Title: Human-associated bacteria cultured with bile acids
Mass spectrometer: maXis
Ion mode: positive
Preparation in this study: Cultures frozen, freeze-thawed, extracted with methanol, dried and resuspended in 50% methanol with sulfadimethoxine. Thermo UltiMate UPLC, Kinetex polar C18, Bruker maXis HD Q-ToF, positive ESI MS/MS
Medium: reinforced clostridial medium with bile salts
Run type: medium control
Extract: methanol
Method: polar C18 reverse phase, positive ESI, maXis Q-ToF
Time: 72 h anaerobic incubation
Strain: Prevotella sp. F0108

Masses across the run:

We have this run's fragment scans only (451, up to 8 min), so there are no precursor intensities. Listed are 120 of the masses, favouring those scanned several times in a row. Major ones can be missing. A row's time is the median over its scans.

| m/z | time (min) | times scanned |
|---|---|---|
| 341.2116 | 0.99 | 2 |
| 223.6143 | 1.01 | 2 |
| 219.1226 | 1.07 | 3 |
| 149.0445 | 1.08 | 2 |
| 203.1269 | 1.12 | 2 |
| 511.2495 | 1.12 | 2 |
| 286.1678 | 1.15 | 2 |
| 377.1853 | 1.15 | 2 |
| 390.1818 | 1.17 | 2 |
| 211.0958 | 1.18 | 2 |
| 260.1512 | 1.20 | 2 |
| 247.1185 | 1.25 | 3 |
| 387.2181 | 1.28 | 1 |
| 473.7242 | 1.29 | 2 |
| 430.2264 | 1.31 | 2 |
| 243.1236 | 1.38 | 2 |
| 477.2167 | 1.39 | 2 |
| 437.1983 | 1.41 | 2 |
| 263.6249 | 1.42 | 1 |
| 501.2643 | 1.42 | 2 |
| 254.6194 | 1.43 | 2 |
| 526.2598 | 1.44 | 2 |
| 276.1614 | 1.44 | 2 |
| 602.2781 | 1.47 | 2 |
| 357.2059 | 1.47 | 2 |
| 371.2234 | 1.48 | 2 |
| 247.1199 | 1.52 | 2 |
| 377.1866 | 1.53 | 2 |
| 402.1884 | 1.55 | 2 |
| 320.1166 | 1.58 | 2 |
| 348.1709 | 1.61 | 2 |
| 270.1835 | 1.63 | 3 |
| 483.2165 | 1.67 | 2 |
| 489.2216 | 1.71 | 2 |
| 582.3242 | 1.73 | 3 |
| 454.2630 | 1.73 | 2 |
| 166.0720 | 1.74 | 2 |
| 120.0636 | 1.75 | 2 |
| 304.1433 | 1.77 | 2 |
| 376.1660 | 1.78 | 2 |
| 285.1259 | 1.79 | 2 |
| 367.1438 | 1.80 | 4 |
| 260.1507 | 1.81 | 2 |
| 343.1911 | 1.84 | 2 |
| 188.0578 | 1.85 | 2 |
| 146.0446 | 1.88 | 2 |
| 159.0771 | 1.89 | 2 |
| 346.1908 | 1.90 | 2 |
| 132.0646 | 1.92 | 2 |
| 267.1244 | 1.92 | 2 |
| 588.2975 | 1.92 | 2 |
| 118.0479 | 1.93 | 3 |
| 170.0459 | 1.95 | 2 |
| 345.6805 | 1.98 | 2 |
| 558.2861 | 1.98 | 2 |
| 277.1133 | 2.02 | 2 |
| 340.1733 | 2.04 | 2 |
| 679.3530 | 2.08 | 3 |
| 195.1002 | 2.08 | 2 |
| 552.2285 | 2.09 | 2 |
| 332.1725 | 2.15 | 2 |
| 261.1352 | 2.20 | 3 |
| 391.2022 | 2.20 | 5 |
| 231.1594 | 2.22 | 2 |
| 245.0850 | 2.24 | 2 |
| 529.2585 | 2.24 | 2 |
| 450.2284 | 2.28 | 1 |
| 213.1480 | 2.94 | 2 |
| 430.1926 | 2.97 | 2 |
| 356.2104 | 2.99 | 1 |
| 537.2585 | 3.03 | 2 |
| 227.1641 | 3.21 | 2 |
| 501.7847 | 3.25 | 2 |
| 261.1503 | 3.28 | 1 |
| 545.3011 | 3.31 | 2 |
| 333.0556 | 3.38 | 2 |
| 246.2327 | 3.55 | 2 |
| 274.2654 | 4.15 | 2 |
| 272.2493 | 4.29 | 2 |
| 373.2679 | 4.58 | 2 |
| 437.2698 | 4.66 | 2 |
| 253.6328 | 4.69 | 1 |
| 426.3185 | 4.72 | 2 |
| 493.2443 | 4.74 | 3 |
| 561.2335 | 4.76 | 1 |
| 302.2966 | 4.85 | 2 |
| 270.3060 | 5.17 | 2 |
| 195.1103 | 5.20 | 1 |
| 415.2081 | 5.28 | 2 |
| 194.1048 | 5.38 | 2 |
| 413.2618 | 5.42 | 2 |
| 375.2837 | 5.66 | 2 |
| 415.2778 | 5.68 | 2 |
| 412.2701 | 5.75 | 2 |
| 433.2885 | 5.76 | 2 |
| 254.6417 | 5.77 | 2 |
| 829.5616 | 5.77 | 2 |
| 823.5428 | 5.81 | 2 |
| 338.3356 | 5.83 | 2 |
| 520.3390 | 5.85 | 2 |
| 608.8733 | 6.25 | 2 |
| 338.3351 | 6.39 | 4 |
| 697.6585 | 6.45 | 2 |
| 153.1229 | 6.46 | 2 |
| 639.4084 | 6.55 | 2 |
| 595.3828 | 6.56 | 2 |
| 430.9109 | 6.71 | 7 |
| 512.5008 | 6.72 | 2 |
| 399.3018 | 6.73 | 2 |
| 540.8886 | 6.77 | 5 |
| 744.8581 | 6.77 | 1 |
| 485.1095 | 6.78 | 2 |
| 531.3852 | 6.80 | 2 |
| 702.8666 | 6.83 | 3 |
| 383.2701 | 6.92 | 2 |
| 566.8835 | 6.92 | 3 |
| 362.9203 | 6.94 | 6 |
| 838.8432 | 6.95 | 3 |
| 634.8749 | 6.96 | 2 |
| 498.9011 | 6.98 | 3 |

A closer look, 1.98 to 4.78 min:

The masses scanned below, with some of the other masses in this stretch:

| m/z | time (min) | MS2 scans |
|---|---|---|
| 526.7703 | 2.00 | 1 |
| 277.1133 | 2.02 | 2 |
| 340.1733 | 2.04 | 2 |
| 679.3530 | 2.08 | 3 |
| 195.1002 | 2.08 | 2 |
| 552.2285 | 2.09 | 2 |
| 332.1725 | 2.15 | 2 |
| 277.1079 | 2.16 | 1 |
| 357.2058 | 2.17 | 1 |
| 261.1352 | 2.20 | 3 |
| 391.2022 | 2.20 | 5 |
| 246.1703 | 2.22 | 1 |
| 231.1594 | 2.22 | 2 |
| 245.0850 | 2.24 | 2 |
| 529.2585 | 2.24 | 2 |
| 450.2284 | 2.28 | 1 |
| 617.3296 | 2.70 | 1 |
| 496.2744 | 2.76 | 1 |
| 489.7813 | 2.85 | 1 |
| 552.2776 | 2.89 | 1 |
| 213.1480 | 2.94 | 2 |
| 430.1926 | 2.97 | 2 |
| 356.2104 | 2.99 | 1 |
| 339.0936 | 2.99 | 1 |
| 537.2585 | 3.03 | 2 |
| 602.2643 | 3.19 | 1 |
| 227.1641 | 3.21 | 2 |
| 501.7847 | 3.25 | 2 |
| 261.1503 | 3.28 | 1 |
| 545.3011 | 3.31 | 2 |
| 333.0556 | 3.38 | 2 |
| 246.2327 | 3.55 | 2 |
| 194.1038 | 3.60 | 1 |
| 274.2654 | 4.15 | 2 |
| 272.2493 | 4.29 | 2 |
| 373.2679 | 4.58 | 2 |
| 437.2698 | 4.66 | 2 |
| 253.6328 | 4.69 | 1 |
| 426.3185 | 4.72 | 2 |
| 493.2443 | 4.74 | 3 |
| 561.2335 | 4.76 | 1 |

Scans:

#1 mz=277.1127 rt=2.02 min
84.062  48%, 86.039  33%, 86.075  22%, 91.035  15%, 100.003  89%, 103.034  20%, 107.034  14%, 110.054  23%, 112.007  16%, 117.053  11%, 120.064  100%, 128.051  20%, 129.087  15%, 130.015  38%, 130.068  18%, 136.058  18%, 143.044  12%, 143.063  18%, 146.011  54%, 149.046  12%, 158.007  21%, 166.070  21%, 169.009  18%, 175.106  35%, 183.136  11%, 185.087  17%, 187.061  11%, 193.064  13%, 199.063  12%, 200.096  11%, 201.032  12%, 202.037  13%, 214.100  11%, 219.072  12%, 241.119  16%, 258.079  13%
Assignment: No formula scored well. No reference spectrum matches.

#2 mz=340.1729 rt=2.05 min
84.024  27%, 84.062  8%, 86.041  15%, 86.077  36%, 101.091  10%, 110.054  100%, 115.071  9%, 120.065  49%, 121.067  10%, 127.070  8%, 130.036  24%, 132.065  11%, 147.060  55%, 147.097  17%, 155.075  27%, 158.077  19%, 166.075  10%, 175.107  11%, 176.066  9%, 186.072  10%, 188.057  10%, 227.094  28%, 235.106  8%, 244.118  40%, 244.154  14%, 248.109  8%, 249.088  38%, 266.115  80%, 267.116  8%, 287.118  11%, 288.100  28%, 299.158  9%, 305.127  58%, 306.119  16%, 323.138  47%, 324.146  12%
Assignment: Fragments with one fitting formula: 132.065 C5H10NO3+, 120.065 C4H10NO3+. No formula scored well. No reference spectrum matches.

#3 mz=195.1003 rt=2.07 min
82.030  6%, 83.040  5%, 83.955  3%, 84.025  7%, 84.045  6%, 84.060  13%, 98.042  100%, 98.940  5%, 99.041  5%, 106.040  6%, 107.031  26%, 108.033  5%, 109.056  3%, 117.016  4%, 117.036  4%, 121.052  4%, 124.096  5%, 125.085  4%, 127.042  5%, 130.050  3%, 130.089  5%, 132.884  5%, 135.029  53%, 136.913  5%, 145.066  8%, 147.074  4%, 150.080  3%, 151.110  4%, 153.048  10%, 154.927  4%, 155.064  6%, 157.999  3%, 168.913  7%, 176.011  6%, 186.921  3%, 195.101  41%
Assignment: Tentative composition C11H15O3+. This scan alone may not settle the call. Some main peaks are unassigned, so the spectrum may be mixed.

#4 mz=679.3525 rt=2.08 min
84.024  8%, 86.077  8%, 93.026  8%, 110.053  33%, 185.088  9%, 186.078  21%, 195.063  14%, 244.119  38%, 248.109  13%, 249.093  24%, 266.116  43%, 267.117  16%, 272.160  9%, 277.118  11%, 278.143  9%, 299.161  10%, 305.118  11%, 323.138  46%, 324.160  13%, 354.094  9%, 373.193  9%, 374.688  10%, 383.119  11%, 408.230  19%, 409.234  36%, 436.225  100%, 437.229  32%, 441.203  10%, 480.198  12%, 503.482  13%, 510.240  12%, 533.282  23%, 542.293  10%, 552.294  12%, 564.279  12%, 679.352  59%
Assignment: Tentative composition C29H47N10O9+. This scan alone may not settle the call. (p = 0.71).
Candidates for C29H46N10O9 [M+H]+, with the chance of each: CC(C)CC(NC(=O)CNC(=O)C(CCC(N)=O)NC(=O)C(N)Cc1cnc[nH]1)C(=O)N1CCCC1C(=O)NC(CCC(N)=O)C(=O)O (0.22) | CC(NC(=O)C(NC(=O)C(Cc1cnc[nH]1)NC(=O)C(N)CCC(N)=O)C(C)C)C(=O)N1CCCC1C(=O)NC(CCC(N)=O)C(=O)O (in silico) (0.05) | not listed (0.73)
Fragment ions: 186.078 = C9H8N5+ | 195.063 = C6H7N6O2+ | 266.116 = C13H12N7+ | 305.118 = C20H17O3+ | 324.160 = C20H22NO3+ | 510.240 = C20H32N9O7+ loss of C9H15NO2 | 542.293 = C23H40N7O8+ loss of C6H7N3O | 564.279 = C25H38N7O8+ loss of C4H9N3O | 679.352 = C29H47N10O9+ (precursor)

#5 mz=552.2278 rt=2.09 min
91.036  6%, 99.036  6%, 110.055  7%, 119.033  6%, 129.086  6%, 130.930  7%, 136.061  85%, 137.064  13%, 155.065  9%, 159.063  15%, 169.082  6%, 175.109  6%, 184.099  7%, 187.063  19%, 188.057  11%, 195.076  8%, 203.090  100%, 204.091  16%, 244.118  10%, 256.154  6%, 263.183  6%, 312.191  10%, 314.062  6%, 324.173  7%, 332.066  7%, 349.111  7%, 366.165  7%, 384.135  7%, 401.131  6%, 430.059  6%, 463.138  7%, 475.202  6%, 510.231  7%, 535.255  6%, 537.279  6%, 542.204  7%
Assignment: Tentative composition C23H38NO14+. This scan alone may not settle the call. (p = 0.76).
Fragment ions: 119.033 = C4H7O4+ | 136.061 = C4H10NO4+ | 187.063 = C11H9NO2+• | 203.090 = C9H15O5+ | 244.118 = C11H18NO5+ | 256.154 = C13H22NO4+ | 349.111 = C14H21O10+ | 475.202 = C18H35O14+ loss of C5H3N

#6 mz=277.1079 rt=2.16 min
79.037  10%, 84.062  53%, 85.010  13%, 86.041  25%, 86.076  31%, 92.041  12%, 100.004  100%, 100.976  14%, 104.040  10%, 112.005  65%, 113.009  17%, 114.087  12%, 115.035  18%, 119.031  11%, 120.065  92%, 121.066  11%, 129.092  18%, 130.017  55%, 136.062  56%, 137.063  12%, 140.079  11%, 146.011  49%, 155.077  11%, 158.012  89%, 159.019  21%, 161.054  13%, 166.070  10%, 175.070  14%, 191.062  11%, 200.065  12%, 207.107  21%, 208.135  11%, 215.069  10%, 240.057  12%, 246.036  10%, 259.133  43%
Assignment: Fragments with one fitting formula: 129.092 C7H13O2+. No formula scored well. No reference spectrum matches.

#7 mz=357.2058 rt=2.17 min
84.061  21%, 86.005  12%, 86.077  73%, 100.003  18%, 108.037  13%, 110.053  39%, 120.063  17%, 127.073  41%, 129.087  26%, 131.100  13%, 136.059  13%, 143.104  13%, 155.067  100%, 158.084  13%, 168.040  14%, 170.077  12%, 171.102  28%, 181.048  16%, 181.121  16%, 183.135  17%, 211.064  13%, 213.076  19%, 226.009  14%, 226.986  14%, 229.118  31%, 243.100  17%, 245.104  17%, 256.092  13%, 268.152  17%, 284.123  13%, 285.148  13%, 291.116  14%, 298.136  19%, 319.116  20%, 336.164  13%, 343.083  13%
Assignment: Fragments with one fitting formula: 100.003 C3H2NO3+. No formula scored well. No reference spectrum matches.

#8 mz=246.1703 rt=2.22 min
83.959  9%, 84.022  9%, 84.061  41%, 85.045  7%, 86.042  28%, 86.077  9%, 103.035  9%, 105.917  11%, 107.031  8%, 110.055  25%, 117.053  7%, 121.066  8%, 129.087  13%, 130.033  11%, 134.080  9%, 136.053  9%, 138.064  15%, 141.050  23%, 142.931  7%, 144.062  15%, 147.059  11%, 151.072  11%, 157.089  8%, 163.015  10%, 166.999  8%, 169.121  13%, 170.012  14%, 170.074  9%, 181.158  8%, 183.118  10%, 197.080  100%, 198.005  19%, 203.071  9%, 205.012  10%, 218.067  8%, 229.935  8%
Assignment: Tentative composition C12H24NO4+. Some main peaks are unassigned, so the spectrum may be mixed.

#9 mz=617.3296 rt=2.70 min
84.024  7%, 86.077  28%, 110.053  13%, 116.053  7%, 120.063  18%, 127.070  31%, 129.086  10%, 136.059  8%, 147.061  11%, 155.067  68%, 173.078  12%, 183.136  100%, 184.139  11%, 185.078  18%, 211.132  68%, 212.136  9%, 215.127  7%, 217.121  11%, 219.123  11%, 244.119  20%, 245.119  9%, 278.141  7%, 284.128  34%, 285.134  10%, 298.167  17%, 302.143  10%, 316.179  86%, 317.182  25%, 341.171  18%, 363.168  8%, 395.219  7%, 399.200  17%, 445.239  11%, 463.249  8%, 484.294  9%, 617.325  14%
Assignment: Likely formula C30H44N6O8 ([M+H]+, ion C30H45N6O8+). (p = 0.91). Likely class: Polypeptides. This scan alone may not settle the call.
Candidates for C30H44N6O8 [M+H]+, with the chance of each: CC(C)CC(NC(=O)C1CCCN1C(=O)C(Cc1ccccc1)NC(=O)C1CCCN1C(=O)CN)C(=O)NC(CO)C(=O)O (in silico) (0.07) | CCC(C)C(NC(=O)C1CCCN1C(=O)C(Cc1ccccc1)NC(=O)C1CCCN1C(=O)CN)C(=O)NC(CO)C(=O)O (in silico) (0.07) | not listed (0.86)
Fragment ions: 155.067 = C3H11N2O5+ | 211.132 = C12H19O3+ | 215.127 = C11H19O4+ | 217.121 = C14H17O2+ | 219.123 = C10H19O5+ | 244.119 = C12H14N5O+ | 284.128 = C17H18NO3+ | 617.325 = C30H45N6O8+ (precursor)

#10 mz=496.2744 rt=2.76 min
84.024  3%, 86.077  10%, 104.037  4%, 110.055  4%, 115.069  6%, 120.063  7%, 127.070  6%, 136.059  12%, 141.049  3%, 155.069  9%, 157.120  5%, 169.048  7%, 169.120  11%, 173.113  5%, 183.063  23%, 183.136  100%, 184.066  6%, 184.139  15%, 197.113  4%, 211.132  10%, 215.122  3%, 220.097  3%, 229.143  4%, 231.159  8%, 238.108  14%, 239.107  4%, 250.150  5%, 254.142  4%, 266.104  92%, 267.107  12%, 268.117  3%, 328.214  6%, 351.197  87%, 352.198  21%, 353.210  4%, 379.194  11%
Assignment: Tentative composition C23H38N5O7+. This scan alone may not settle the call. (p = 0.60).
Fragment ions: 183.063 = C7H9N3O3+• | 211.132 = C12H19O3+ | 239.107 = C16H15O2+ | 250.150 = C8H20N5O4+ | 266.104 = C14H12N5O+ | 328.214 = C18H26N5O+ loss of C5H12O6

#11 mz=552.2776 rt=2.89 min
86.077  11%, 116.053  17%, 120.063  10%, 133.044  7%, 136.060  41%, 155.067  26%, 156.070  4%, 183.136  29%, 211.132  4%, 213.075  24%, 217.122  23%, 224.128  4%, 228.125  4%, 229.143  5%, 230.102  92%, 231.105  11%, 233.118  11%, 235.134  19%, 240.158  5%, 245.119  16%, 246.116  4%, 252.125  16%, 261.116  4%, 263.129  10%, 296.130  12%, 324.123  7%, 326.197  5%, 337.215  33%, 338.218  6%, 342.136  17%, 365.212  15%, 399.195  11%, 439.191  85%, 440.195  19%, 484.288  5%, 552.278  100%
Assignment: Likely formula C27H39N5O6 ([M+Na]+, ion C27H39N5NaO6+). This scan alone may not settle the call. (p = 0.72).
Candidates for C27H39N5O6 [M+Na]+, with the chance of each: CCC(C)C(NC(=O)C1CCCN1C(=O)C(Cc1ccccc1)NC(=O)C1CCCN1C(=O)CN)C(=O)O (0.08) | CC(C)CC(NC(=O)C1CCCN1C(=O)C(Cc1ccccc1)NC(=O)C1CCCN1C(=O)CN)C(=O)O (0.04) | not listed (0.88)
Fragment ions: 155.067 = C3H11N2O5+ | 183.136 = C9H20NaO2+ | 217.122 = C14H17O2+ | 224.128 = C12H18NO3+ | 228.125 = C12H14N5+ | 233.118 = C14H17O3+ | 235.134 = C14H19O3+ | 245.119 = C15H17O3+ | 246.116 = C6H17N5NaO4+ | 252.125 = C14H14N5+ | 261.116 = C7H18N4NaO5+ | 296.130 = C18H18NO3+ | 324.123 = C19H18NO4+ | 365.212 = C24H29O3+ loss of C3H10N5NaO3 | 552.278 = C27H39N5NaO6+ (precursor)

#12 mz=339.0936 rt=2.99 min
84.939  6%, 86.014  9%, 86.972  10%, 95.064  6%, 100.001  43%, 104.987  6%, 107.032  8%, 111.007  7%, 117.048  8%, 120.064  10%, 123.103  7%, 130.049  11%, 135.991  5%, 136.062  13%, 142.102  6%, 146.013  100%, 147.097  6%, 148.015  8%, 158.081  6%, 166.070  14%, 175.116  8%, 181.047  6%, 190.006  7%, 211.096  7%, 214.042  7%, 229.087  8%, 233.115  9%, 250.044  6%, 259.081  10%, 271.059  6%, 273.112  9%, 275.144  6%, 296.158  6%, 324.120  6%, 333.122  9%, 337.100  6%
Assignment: Fragments with one fitting formula: 130.049 C5H8NO3+, 111.007 C5H3O3+. No formula scored well. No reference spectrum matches.

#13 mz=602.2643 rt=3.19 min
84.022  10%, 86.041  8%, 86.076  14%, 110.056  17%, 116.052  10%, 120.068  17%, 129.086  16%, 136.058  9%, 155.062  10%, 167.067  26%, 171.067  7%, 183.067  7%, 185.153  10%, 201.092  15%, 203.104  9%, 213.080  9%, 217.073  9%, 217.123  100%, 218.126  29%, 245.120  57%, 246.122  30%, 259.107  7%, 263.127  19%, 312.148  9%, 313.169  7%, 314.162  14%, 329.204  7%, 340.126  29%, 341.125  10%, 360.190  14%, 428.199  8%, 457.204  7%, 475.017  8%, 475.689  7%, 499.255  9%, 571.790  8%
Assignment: Likely formula C29H39N5O7S ([M+H]+, ion C29H40N5O7S+). This scan alone may not settle the call. (p = 0.92).
Candidates for C29H39N5O7S [M+H]+, with the chance of each: CSCCC(NC(=O)C1CCC(=O)N1)C(=O)N1CCCC1C(=O)NC(Cc1ccccc1)C(=O)N1CCCC1C(=O)O (in silico) (0.20) | not listed (0.80)
Fragment ions: 116.052 = C5H10NS+ | 120.068 = C7H8N2+• | 167.067 = C4H11N2O5+ | 171.067 = C9H7N4+ | 183.067 = C10H7N4+ | 185.153 = C11H21O2+ | 201.092 = C13H13O2+ | 217.073 = C10H9N4O2+ | 217.123 = C14H17O2+ | 245.120 = C12H21O3S+ | 263.127 = C15H19O4+ | 340.126 = C13H18N5O6+ | 341.125 = C17H17N4O4+ | 499.255 = C26H35N4O6+ loss of C3H5NOS

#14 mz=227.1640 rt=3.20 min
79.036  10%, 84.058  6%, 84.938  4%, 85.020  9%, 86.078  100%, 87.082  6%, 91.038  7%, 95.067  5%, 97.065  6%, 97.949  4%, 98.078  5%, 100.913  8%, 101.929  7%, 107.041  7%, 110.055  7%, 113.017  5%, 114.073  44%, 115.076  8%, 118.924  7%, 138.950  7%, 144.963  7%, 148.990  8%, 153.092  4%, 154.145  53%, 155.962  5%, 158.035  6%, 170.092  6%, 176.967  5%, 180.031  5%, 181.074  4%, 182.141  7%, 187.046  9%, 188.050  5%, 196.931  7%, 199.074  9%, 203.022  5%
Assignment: Fragments with one fitting formula: 170.092 C7H12N3O2+, 91.038 C3H7O3+. No formula scored well. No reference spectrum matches.

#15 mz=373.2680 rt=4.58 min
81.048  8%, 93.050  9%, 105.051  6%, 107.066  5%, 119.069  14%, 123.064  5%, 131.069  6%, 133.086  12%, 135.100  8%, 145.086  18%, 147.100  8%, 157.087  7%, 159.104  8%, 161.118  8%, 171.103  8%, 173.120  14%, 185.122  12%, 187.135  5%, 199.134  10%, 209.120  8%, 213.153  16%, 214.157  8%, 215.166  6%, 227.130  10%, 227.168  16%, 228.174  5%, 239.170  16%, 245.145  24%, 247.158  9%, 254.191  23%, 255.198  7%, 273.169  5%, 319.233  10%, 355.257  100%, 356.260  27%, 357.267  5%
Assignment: Neutral losses: H2O to 355.257. Fragments with one fitting formula: 161.118 C8H17O3+, 133.086 C6H13O3+. Formula candidates: C19H37N2O5+ 0.41. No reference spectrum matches.

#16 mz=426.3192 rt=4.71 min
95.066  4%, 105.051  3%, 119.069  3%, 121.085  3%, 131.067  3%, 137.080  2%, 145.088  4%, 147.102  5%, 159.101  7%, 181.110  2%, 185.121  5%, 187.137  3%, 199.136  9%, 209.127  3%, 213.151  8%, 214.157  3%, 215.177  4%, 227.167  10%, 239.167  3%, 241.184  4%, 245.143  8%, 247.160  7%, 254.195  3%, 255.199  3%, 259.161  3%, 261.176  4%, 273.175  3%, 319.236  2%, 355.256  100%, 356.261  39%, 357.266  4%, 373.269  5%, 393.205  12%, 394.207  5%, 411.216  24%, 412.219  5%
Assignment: Tentative composition C24H44NO5+. Another ion of the same compound would help confirm this. Some main peaks are unassigned, so the spectrum may be mixed.

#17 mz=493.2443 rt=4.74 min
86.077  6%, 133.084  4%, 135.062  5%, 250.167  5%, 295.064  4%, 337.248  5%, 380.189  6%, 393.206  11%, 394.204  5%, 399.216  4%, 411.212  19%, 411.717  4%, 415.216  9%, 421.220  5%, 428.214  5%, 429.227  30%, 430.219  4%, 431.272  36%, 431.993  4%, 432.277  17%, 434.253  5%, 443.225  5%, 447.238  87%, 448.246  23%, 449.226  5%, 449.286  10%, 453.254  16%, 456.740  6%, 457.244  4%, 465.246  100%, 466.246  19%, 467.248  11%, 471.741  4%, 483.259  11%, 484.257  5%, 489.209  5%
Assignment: Tentative composition C27H33N4O5+. This scan alone may not settle the call.

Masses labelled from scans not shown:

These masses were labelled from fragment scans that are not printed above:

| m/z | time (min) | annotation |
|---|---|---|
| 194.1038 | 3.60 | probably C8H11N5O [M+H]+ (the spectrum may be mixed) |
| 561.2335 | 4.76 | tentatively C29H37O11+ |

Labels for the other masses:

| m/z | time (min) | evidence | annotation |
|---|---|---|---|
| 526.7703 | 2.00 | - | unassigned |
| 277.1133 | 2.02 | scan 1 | unassigned |
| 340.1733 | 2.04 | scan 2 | unassigned |
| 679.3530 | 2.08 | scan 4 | tentatively C29H47N10O9+ |
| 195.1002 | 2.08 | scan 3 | tentatively C11H15O3+ (the spectrum may be mixed) |
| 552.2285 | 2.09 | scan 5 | tentatively C23H38NO14+ |
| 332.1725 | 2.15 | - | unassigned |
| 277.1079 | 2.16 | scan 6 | unassigned |
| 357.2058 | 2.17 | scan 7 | unassigned |
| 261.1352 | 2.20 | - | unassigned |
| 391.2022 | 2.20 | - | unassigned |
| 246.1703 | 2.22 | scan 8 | tentatively C12H24NO4+ (the spectrum may be mixed) |
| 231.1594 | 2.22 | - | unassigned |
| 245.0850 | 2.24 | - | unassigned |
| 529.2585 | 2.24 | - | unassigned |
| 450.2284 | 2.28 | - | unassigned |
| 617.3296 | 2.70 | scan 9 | probably C30H44N6O8 [M+H]+ |
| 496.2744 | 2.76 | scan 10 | tentatively C23H38N5O7+ |
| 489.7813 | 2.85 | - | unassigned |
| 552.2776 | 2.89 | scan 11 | probably C27H39N5O6 [M+Na]+ |
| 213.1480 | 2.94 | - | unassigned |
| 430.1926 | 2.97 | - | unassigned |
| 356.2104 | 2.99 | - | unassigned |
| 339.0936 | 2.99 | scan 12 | unassigned |
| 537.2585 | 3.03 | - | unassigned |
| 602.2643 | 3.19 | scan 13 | probably C29H39N5O7S [M+H]+ |
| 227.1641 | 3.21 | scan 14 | unassigned |
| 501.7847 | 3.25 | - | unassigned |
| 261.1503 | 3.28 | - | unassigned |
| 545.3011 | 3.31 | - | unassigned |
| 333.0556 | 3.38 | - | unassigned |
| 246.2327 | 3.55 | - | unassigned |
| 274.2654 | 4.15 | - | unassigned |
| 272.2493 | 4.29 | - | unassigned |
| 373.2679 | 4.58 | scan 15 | unassigned |
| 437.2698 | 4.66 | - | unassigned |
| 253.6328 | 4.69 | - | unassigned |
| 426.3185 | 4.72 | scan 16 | tentatively C24H44NO5+ (the spectrum may be mixed) |
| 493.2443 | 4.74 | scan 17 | tentatively C27H33N4O5+ |